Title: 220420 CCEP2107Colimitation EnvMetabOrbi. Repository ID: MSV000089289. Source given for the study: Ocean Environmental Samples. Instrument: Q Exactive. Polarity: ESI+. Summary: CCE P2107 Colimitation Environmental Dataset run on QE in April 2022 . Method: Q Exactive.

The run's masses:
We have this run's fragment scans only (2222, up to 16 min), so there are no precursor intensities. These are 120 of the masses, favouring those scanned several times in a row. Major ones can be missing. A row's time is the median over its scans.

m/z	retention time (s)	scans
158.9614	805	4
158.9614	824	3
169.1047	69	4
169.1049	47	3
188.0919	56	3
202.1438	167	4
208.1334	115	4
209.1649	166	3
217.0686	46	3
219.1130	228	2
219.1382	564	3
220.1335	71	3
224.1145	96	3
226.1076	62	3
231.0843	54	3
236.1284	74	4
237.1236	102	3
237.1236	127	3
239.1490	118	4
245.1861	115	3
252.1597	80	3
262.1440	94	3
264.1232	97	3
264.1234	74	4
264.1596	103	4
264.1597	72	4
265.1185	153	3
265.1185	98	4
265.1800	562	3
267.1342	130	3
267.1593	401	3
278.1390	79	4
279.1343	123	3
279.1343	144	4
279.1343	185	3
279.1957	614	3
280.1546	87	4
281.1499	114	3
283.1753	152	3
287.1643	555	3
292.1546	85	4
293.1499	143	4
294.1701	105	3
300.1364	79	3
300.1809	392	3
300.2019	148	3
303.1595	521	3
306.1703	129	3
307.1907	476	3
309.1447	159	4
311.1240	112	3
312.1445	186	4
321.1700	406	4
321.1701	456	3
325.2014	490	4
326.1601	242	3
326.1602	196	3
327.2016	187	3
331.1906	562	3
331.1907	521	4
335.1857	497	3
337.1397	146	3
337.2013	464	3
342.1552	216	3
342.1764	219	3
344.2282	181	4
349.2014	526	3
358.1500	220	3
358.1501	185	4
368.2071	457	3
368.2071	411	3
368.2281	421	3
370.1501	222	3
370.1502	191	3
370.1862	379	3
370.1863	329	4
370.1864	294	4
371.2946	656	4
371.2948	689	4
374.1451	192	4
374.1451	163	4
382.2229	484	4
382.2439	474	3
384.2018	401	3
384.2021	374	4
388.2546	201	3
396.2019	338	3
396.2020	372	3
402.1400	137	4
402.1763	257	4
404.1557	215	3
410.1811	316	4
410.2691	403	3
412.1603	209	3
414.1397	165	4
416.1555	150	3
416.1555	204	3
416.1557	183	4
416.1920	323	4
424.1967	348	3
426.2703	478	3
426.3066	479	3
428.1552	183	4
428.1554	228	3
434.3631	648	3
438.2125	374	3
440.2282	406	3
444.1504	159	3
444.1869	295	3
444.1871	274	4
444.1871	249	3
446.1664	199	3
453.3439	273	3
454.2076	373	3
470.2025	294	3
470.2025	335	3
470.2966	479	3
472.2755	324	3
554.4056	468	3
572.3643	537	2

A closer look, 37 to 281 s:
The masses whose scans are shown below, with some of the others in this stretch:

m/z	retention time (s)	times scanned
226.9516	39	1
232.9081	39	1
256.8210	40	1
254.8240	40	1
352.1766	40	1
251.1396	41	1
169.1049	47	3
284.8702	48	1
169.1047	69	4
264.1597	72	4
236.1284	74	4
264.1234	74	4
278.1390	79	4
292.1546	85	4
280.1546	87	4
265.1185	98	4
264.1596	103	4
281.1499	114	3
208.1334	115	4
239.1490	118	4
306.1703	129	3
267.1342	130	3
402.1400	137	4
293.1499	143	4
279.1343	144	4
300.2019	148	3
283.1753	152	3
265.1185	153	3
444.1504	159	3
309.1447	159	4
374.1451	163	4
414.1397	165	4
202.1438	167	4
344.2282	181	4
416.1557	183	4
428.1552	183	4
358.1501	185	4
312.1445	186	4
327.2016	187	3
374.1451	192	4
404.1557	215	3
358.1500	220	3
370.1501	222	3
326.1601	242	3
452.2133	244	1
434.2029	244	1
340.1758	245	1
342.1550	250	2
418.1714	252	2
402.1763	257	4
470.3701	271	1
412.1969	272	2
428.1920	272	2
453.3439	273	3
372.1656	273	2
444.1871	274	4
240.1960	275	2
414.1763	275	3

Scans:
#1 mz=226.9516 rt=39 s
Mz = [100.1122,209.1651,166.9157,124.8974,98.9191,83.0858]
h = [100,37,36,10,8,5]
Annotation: Reads as salt cluster ion. This scan alone may not settle the call. (p = 0.78)

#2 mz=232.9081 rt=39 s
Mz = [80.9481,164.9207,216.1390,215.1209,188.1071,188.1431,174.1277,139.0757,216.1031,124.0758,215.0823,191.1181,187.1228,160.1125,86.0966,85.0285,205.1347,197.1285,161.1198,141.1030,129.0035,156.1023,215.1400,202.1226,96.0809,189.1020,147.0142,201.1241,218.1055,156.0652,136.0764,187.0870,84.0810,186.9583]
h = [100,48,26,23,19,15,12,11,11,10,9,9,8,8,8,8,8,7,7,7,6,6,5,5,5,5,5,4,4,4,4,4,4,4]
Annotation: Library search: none. No formula scored well.

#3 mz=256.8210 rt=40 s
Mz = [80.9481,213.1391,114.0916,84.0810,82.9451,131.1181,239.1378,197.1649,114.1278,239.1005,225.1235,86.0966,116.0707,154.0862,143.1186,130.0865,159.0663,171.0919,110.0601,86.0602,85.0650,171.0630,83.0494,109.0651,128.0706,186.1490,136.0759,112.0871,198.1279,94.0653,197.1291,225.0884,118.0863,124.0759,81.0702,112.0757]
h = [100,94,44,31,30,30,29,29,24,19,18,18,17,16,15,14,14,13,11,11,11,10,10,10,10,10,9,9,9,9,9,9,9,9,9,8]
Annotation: Reads as inorganic or metal-containing ion. This scan alone may not settle the call. (p = 0.78)

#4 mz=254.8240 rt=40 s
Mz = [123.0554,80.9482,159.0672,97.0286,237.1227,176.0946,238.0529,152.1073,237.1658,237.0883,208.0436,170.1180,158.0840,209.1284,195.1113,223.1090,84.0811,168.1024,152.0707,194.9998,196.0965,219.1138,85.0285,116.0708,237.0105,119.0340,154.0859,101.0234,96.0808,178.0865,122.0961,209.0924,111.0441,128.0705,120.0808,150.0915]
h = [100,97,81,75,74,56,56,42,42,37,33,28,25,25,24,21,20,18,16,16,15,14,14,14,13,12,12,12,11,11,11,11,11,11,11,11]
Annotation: Probably not a sample metabolite as such: salt cluster ion, Cl4Na5+. This scan alone may not settle the call. (p = 0.89)

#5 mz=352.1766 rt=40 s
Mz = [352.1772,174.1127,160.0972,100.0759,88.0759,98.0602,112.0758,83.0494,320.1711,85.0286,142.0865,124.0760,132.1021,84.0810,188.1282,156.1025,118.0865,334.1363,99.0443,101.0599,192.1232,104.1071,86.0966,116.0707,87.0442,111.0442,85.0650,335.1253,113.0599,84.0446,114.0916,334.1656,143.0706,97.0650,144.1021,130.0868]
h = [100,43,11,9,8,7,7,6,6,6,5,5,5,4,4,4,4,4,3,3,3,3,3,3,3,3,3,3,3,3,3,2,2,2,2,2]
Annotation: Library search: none. Candidate ion formulas, none certain: C18H26NO6+, score 0.61. The first would be C18H25NO6 as [M+H]+. Under C18H26NO6+: fragments: 174.1127 C8H16NO3+, 160.0972 C7H14NO3+, 100.0759 C5H10NO+, 88.0759 C4H10NO+.

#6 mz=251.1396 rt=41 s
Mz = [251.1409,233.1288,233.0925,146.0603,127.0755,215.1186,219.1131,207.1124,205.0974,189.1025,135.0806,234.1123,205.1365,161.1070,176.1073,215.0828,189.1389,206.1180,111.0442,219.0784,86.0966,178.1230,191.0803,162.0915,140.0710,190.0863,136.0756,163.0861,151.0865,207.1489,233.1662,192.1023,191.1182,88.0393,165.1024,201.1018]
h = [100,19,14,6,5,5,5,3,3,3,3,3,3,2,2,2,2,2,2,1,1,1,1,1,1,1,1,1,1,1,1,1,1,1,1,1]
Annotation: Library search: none. No formula scored well. Neutral losses: H2O to 233.1288, CH4O to 219.1131, 2 H2O to 215.1186, C2H6O to 205.0974. By mass alone: 161.1070 C10H13N2+, 135.0806 C9H11O+, 127.0755 C7H11O2+, 111.0442 C6H7O2+, 86.0966 C5H12N+.

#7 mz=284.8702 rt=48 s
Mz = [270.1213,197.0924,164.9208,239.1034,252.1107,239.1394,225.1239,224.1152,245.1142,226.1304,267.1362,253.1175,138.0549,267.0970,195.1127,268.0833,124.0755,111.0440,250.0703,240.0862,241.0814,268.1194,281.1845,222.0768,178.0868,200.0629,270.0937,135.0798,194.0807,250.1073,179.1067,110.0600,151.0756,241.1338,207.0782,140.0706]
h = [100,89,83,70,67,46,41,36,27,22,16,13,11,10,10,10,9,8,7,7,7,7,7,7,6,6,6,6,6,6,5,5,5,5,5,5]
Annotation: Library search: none. No formula scored well.

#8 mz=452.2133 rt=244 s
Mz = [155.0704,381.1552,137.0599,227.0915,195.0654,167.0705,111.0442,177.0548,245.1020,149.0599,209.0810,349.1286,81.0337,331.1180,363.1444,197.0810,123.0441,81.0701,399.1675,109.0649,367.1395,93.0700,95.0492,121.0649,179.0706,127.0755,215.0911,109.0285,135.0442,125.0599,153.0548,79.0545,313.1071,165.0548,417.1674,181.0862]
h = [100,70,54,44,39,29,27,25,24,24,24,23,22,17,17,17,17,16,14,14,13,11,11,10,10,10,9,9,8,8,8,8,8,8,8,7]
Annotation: Fragments: 381.1552 C19H25O8+, 227.0915 C11H15O5+, 155.0704 C8H11O3+, 137.0599 C8H9O2+. Ion C19H34NO11+, likely [M+NH4]+ of C19H30O11; structure open. (p = 1.00)

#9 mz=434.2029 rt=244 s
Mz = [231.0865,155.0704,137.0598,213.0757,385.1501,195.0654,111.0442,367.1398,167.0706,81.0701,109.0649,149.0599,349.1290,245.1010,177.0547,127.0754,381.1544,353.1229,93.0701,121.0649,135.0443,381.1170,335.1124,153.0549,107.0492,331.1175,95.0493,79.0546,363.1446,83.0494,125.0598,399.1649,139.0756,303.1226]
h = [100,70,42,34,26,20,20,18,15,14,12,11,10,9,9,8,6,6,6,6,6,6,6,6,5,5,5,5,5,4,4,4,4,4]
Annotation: Fragment formulas: 385.1501 C18H25O9+, 231.0865 C10H15O6+, 213.0757 C10H13O5+, 195.0654 C10H11O4+, 155.0704 C8H11O3+, 137.0598 C8H9O2+. Ion C19H32NO10+, likely [M+NH4]+ of C19H28O10; structure open. (p = 0.90)

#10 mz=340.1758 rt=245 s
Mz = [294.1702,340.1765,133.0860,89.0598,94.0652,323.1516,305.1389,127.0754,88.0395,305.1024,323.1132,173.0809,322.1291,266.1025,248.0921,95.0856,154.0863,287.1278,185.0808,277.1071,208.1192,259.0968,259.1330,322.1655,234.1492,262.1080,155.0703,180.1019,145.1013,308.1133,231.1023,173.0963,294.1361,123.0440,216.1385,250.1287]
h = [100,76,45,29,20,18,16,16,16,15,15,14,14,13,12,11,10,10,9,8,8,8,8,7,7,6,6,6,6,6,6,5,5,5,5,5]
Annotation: Peaks explained: 294.1702 C16H24NO4+, 133.0860 C6H13O3+, 94.0652 C6H8N+, 89.0598 C4H9O2+. The ion is C17H26NO6+. (p = 0.99)

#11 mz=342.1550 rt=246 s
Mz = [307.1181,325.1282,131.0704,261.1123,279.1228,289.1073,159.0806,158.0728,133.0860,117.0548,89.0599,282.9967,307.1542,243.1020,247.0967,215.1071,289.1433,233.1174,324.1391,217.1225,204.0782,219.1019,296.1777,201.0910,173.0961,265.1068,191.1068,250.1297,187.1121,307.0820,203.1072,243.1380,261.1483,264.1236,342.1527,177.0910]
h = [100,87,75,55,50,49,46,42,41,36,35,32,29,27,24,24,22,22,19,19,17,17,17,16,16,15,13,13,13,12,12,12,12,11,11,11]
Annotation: Assigned product ions: 325.1282 C16H21O7+, 307.1181 C16H19O6+, 131.0704 C6H11O3+. Ion C16H24NO7+, likely [M+NH4]+ of C16H20O7; structure open. (p = 0.95)

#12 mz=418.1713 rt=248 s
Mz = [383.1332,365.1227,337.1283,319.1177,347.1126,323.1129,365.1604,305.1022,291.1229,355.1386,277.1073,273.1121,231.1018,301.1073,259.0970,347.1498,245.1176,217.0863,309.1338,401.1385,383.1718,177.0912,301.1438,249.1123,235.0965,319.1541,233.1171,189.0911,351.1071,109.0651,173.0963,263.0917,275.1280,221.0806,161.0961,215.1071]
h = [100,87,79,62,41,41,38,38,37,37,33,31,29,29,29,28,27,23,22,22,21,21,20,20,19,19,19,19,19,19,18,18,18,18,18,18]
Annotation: Assigned ions: 383.1332 C18H23O9+, 365.1227 C18H21O8+, 337.1283 C17H21O7+. Ion C18H28NO10+, likely [M+NH4]+ of C18H24O10; structure open. (p = 0.94)

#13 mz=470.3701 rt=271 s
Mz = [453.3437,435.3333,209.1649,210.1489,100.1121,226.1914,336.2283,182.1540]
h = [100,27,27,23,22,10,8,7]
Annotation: Assigned product ions: 453.3437 C24H45N4O4+, 435.3333 C24H43N4O3+, 210.1489 C12H20NO2+, 209.1649 C12H21N2O+. [M+NH4]+ of C24H44N4O4; best candidate, uncertain: O=C1CCCCC(=O)NCCCCCCNC(=O)CCCCC(=O)NCCCCCCN1. (p = 0.68).
Chance of each structure for C24H44N4O4 [M+NH4]+: O=C1CCCCC(=O)NCCCCCCNC(=O)CCCCC(=O)NCCCCCCN1: 0.68 | none of these: 0.32

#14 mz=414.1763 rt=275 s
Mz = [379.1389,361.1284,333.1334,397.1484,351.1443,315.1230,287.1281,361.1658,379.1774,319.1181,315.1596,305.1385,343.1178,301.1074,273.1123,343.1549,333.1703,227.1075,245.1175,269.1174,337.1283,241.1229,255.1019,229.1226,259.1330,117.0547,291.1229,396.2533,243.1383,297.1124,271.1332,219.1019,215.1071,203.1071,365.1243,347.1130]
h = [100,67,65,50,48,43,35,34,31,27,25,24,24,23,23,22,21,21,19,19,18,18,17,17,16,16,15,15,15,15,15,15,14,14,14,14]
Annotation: Ion C19H28NO9+, likely [M+NH4]+ of C19H24O9; structure open. (p = 0.98)

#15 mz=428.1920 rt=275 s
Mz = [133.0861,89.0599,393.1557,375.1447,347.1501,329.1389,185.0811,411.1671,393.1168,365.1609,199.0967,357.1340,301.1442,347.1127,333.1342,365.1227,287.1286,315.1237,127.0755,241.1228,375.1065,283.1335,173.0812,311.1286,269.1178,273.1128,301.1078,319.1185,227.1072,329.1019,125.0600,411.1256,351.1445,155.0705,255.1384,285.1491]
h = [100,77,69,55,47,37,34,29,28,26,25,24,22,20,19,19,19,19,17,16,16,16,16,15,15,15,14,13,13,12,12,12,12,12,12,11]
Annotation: Peaks explained: 393.1557 C20H25O8+, 375.1447 C20H23O7+, 347.1501 C19H23O6+, 329.1389 C19H21O5+, 133.0861 C6H13O3+, 89.0599 C4H9O2+. Ion C20H30NO9+, likely [M+NH4]+ of C20H26O9; structure open. (p = 0.99)

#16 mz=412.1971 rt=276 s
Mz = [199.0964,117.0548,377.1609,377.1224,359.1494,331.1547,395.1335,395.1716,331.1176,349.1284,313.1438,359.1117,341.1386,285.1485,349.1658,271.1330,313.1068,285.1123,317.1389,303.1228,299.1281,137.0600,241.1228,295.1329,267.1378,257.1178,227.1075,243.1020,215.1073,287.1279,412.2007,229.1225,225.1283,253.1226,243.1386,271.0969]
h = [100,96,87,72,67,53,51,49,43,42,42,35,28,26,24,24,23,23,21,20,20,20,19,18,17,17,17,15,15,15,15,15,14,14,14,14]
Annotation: Assigned product ions: 395.1716 C20H27O8+, 377.1609 C20H25O7+, 359.1494 C20H23O6+, 331.1547 C19H23O5+, 199.0964 C10H15O4+, 117.0548 C5H9O3+. Ion C20H30NO8+, likely [M+NH4]+ of C20H26O8; structure open. (p = 0.96)

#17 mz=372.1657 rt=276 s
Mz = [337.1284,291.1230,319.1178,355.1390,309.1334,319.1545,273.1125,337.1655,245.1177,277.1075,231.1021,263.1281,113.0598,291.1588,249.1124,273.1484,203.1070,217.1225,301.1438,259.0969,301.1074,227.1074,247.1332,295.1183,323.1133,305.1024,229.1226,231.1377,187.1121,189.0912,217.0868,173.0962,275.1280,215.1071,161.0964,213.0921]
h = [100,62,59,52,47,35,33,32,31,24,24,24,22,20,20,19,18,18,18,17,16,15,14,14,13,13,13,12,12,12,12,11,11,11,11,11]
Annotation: Fragments: 337.1284 C17H21O7+, 291.1230 C16H19O5+. Ion C17H26NO8+, likely [M+NH4]+ of C17H22O8; structure open. (p = 0.97)

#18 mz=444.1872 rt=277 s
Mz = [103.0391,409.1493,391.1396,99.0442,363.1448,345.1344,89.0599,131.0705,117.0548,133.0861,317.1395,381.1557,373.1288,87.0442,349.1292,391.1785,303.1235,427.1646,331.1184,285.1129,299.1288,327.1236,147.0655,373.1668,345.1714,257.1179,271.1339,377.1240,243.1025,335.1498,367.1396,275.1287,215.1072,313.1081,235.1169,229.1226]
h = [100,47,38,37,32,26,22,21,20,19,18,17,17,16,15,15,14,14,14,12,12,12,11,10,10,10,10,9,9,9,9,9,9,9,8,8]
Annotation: Peaks explained: 409.1493 C20H25O9+, 391.1396 C20H23O8+, 363.1448 C19H23O7+, 345.1344 C19H21O6+, 103.0391 C4H7O3+, 99.0442 C5H7O2+. Ion C20H30NO10+, likely [M+NH4]+ of C20H26O10; structure open. (p = 0.98)

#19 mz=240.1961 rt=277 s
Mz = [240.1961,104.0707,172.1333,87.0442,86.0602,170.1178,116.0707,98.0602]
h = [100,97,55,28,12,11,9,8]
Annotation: Fragment formulas: 172.1333 C9H18NO2+, 104.0707 C4H10NO2+. The ion is C14H26NO2+. (p = 1.00)

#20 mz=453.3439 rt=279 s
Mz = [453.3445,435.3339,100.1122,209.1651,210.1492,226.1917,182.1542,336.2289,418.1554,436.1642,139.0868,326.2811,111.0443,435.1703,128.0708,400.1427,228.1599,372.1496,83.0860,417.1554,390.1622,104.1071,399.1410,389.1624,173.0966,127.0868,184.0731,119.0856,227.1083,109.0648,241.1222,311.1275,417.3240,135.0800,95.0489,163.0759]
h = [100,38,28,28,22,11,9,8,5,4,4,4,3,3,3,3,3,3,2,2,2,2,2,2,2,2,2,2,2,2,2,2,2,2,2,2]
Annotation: Appears at about the same time as scan 13, and together they fit one molecule, C24H44N4O4, as [M+NH4]+ there and [M+H]+ here. The ion is then C24H45N4O4+.

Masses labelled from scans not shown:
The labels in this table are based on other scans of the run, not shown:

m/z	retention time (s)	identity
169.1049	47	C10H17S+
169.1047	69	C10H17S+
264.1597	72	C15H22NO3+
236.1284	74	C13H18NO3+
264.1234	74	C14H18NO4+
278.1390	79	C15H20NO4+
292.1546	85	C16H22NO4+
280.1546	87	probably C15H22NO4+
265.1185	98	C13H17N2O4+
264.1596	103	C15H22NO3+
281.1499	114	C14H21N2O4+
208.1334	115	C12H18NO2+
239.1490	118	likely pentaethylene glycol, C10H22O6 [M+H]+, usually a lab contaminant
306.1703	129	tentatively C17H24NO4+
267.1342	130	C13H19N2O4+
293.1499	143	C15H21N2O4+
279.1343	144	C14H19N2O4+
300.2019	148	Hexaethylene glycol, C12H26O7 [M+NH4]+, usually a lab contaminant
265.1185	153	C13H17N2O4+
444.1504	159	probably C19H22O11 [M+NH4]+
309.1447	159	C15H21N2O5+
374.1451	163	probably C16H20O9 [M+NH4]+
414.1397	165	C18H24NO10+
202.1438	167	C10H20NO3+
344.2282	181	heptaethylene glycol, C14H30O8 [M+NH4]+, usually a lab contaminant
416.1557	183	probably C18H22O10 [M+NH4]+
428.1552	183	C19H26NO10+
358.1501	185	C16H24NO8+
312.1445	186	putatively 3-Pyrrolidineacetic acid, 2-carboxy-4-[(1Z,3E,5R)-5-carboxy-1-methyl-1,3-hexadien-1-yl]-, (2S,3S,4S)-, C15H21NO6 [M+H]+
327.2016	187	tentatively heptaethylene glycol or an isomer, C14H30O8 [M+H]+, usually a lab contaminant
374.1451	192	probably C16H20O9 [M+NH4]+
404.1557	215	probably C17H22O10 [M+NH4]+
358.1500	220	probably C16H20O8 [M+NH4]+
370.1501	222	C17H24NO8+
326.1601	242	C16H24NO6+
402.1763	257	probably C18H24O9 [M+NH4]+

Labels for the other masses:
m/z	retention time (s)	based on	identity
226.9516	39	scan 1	probably a salt cluster ion
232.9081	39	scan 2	unassigned
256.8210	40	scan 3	probably an inorganic or metal-containing ion
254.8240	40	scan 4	probably a salt cluster ion
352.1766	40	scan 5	unassigned
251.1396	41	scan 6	unassigned
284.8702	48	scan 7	unassigned
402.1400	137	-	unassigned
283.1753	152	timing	probably [M+H]+ of the molecule that gives 300.2019 (Hexaethylene glycol), usually a lab contaminant
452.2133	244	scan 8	probably C19H30O11 [M+NH4]+
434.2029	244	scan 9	probably C19H28O10 [M+NH4]+
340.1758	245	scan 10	C17H26NO6+
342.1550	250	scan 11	probably C16H20O7 [M+NH4]+
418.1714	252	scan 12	probably C18H24O10 [M+NH4]+
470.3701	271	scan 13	tentatively O=C1CCCCC(=O)NCCCCCCNC(=O)CCCCC(=O)NCCCCCCN1, C24H44N4O4 [M+NH4]+, usually a lab contaminant
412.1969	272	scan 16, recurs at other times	probably C20H26O8 [M+NH4]+ (perhaps background, or a peak's tail)
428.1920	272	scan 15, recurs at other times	probably C20H26O9 [M+NH4]+ (perhaps background, or a peak's tail)
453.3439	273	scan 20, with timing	probably [M+H]+ of the molecule that gives 470.3701 (tentatively O=C1CCCCC(=O)NCCCCCCNC(=O)CCCCC(=O)NCCCCCCN1), usually a lab contaminant
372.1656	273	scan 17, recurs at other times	probably C17H22O8 [M+NH4]+ (perhaps background, or a peak's tail)
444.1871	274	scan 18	probably C20H26O10 [M+NH4]+
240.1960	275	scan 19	C14H26NO2+
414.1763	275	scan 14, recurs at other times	probably C19H24O9 [M+NH4]+ (perhaps background, or a peak's tail)

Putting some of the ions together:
- At 148 s, 2 masses probably come from one molecule, Hexaethylene glycol (C12H26O7), usually a lab contaminant: 300.2019 [M+NH4]+ and 283.1753 [M+H]+.
- At 271 s, 2 masses probably come from one molecule, tentatively O=C1CCCCC(=O)NCCCCCCNC(=O)CCCCC(=O)NCCCCCCN1 (C24H44N4O4), usually a lab contaminant: 470.3701 [M+NH4]+ and 453.3439 [M+H]+.